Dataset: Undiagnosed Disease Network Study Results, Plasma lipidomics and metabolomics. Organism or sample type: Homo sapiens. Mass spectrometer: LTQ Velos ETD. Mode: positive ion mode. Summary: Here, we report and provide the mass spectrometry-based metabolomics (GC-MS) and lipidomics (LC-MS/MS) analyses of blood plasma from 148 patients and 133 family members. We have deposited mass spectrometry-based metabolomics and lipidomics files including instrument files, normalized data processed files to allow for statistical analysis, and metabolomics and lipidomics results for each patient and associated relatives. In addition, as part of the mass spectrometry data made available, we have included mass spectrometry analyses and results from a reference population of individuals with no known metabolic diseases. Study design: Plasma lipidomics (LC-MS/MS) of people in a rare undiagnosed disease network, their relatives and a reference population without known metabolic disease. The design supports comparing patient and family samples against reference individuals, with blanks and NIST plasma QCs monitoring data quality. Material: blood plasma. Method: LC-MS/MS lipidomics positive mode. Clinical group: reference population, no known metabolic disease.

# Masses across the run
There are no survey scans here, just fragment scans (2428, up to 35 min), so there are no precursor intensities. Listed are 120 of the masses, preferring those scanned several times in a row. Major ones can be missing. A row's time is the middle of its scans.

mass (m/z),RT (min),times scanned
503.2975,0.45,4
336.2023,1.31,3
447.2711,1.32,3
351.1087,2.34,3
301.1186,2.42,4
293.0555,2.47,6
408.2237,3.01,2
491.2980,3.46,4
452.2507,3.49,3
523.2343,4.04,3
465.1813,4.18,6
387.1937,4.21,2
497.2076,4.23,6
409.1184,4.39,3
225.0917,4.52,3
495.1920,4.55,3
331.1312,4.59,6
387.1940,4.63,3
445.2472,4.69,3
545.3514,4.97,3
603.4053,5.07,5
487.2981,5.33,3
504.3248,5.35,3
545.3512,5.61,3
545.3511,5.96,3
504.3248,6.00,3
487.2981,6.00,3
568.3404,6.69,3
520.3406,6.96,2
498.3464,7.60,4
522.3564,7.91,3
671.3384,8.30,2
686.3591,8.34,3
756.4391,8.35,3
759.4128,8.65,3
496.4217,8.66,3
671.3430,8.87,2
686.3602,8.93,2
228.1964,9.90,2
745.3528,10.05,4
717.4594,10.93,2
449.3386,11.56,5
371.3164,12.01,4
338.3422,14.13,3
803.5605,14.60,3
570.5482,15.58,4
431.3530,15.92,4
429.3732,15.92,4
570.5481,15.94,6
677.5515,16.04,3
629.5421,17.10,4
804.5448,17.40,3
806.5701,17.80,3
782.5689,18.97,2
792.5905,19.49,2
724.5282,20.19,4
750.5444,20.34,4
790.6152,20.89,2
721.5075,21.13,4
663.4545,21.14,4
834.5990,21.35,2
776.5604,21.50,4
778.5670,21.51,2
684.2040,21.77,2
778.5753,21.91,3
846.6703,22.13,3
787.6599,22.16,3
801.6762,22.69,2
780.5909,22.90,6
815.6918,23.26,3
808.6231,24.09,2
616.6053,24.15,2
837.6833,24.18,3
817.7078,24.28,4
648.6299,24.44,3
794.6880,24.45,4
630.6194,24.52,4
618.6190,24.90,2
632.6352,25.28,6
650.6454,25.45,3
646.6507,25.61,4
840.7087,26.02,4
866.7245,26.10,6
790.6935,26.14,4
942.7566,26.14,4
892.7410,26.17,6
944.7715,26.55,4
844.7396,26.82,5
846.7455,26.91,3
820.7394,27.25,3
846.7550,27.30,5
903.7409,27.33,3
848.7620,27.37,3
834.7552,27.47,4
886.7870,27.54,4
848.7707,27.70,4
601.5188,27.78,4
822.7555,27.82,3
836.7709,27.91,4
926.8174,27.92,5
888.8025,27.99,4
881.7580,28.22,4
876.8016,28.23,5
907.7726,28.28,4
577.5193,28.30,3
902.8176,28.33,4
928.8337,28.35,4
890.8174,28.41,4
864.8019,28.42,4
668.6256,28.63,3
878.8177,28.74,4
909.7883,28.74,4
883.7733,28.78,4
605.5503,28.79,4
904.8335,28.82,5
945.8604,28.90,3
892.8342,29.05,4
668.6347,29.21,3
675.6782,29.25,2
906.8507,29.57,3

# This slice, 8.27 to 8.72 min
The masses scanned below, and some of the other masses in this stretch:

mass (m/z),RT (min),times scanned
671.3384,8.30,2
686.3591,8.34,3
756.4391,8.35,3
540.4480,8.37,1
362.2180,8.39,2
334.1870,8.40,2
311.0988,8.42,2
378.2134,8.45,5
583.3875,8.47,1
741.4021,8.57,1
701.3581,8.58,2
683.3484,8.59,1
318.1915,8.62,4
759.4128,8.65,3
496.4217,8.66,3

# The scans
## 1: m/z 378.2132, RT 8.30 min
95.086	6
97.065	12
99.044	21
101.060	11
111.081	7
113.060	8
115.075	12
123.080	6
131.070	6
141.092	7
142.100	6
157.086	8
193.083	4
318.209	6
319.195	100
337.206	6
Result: Ion formula probably C17H32NO8+. This spectrum alone may not be enough to confirm it.

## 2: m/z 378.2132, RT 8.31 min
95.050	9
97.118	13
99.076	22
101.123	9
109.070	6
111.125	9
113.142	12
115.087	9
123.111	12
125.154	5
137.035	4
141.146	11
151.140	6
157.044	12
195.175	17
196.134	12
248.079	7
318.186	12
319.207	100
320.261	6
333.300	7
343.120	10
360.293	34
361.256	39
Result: By mass alone: 115.087 C5H11N2O+, 95.050 C6H7O+.

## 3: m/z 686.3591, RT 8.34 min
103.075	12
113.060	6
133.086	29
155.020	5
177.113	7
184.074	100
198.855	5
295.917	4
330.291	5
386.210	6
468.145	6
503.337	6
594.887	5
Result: By mass alone: 133.086 C6H13O3+, 113.060 C6H9O2+. Often a marker: 133.086 (polyethylene glycol unit); isomers are possible.

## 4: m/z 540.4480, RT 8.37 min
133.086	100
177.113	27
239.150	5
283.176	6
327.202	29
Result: [M+NH4]+ of C28H58O8; a weak lead is CCCCCCCCCCCCCCOCCOCCOCCOCCOCCOCCOCCO or something close to it.
Peak formulas, by exact mass: 327.202 C14H31O8+; 283.176 C12H27O7+; 239.150 C10H23O6+

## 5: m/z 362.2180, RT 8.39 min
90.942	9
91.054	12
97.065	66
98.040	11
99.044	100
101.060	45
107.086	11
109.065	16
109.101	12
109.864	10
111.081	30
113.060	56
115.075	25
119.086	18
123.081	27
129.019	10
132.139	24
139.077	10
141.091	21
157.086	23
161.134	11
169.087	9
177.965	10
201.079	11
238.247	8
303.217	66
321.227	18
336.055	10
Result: Composition C17H32NO7+; not identified further. A better scan would help confirm this.
Peak formulas, by exact mass: 303.217 C16H31O5+ loss of CHNO2; 169.087 C9H13O3+ loss of C8H19NO4; 157.086 C8H13O3+; 141.091 C8H13O2+; 139.077 C8H11O2+; 129.019 C5H5O4+; 123.081 C8H11O+; 119.086 C9H11+; 115.075 C6H11O2+; 113.060 C6H9O2+; 111.081 C7H11O+; 109.101 C8H13+; 109.065 C7H9O+; 107.086 C8H11+; 101.060 C5H9O2+; 99.044 C5H7O2+; 97.065 C6H9O+; 91.054 C7H7+

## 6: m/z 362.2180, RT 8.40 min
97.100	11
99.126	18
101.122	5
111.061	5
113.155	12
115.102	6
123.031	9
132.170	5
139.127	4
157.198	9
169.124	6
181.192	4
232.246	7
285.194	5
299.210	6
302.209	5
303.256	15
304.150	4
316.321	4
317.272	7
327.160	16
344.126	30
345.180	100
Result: Composition C17H32NO7+; not identified further. A better scan would help confirm this.

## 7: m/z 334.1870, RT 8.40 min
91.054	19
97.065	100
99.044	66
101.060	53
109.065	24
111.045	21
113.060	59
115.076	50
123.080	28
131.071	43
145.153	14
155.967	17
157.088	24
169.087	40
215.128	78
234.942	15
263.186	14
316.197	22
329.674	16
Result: Ion formula probably C15H28NO7+. This spectrum alone may not be enough to confirm it.
Peak formulas, by exact mass: 263.186 C13H27O5+ loss of C2HNO2; 215.128 C11H19O4+ loss of C4H9NO3; 169.087 C9H13O3+ loss of C6H15NO4; 131.071 C6H11O3+; 123.080 C8H11O+; 115.076 C6H11O2+; 113.060 C6H9O2+; 111.045 C6H7O2+; 109.065 C7H9O+; 101.060 C5H9O2+; 99.044 C5H7O2+; 97.065 C6H9O+; 91.054 C7H7+

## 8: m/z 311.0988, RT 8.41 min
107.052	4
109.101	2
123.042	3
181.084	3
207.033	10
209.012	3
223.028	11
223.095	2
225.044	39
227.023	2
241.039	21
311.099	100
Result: Likely siloxane background ion.

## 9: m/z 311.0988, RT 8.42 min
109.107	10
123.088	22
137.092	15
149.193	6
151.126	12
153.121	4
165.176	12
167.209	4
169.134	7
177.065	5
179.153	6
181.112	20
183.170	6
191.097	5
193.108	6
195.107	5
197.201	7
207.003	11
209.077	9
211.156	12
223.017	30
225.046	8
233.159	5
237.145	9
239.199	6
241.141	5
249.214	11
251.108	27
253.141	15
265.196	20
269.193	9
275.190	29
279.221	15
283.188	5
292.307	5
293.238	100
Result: Likely siloxane background ion. A better scan would help confirm this.

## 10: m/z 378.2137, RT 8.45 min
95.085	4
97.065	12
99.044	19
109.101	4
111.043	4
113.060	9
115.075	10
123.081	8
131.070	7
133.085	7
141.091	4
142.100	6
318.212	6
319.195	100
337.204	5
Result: By mass alone: 123.081 C8H11O+, 113.060 C6H9O2+, 99.044 C5H7O2+.

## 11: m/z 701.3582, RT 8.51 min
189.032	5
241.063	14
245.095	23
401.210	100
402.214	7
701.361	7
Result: Ion formula probably C35H59O10P2+.
Peak formulas, by exact mass: 701.361 precursor; 401.210 C20H34O6P+; 245.095 C11H18O4P+; 241.063 C11H14O4P+; 189.032 C7H10O4P+

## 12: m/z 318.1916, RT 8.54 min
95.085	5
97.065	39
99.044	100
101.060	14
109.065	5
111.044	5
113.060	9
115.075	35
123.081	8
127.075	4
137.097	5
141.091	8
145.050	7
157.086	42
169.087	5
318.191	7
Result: Likely formula C15H24O6 ([M+NH4]+, ion C15H28NO6+).
Peak formulas, by exact mass: 318.191 precursor; 169.087 C9H13O3+ loss of C6H15NO3; 157.086 C8H13O3+ loss of C7H15NO3; 145.050 C6H9O4+ loss of C9H19NO2; 141.091 C8H13O2+ loss of C7H15NO4; 137.097 C9H13O+ loss of C6H15NO5; 127.075 C7H11O2+ loss of C8H17NO4; 123.081 C8H11O+ loss of C7H17NO5; 115.075 C6H11O2+; 113.060 C6H9O2+; 111.044 C6H7O2+; 109.065 C7H9O+; 101.060 C5H9O2+; 99.044 C5H7O2+; 97.065 C6H9O+; 95.085 C7H11+
Candidates for C15H24O6 [M+NH4]+, with the chance of each: 0.11 CC=COC1C(C2COC(C)(C)O2)OC2OC(C)(C)OC21; 0.89 not listed

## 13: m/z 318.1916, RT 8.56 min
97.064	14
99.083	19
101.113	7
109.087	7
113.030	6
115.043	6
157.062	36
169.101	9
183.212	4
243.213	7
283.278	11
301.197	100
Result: Composition C15H28NO6+; not identified further. A better scan would help confirm this. Some main peaks are unassigned, so the spectrum may be mixed.

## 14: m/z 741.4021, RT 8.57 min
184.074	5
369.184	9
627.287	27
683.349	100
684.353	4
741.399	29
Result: Formula C39H49FN10O4 ([M+H]+), rings plus double bonds: 20. No structure assigned.
Peak formulas, by exact mass: 741.399 precursor; 683.349 C37H44FN8O4+ loss of C2H6N2; 627.287 C33H36FN8O4+ loss of C6H14N2

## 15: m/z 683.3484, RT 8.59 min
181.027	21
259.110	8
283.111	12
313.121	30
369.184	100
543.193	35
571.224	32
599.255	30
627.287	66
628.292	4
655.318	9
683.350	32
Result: Ion formula probably C35H57O9P2+. Another ion of the same compound would help confirm this.
Peak formulas, by exact mass: 683.350 precursor; 655.318 C33H53O9P2+ loss of C2H4; 627.287 C31H49O9P2+ loss of C4H8; 599.255 C29H45O9P2+ loss of C6H12; 571.224 C27H41O9P2+ loss of C8H16; 543.193 C25H37O9P2+ loss of C10H20; 369.184 C19H30O5P+; 313.121 C15H22O5P+; 283.111 C14H20O4P+; 259.110 C12H20O4P+; 181.027 C5H10O5P+

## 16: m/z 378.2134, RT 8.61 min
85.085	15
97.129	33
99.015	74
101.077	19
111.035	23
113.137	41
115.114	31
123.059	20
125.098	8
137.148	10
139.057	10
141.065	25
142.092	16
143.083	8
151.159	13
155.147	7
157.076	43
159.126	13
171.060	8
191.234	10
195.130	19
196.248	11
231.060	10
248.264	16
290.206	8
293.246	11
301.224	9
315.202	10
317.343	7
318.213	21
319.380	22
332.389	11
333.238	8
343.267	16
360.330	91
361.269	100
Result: Ion formula probably C17H32NO8+. A better scan would help confirm this. Some main peaks are unassigned, so the spectrum may be mixed.

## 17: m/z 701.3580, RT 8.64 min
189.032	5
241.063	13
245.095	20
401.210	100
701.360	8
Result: Ion formula probably C35H59O10P2+.
Peak formulas, by exact mass: 701.360 precursor; 401.210 C20H34O6P+; 245.095 C11H18O4P+; 241.063 C11H14O4P+; 189.032 C7H10O4P+

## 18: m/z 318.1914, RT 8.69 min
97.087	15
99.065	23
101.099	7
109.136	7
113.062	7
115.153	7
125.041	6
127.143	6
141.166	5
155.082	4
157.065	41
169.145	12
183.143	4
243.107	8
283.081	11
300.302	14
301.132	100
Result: Composition C15H28NO6+; not identified further. A better scan would help confirm this. Some main peaks are unassigned, so the spectrum may be mixed.

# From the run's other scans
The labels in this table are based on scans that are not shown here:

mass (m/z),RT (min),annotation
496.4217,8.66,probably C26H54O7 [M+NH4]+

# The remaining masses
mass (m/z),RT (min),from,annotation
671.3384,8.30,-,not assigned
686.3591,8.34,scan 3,not assigned
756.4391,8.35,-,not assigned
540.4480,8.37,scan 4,"tentatively CCCCCCCCCCCCCCOCCOCCOCCOCCOCCOCCOCCO or an isomer, C28H58O8 [M+NH4]+, usually a lab contaminant"
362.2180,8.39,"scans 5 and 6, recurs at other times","probably C17H32NO7+ (perhaps background, or a peak's tail)"
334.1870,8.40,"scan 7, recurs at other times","tentatively C15H28NO7+ (perhaps background, or a peak's tail)"
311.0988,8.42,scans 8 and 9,probably a siloxane background ion
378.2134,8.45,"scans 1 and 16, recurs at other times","tentatively C17H32NO8+ (perhaps background, or a peak's tail)"
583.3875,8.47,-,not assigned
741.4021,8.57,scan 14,probably C39H49FN10O4 [M+H]+
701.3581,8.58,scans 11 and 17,tentatively C35H59O10P2+
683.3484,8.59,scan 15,tentatively C35H57O9P2+
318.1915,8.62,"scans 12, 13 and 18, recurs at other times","probably C15H24O6 [M+NH4]+ (perhaps background, or a peak's tail)"
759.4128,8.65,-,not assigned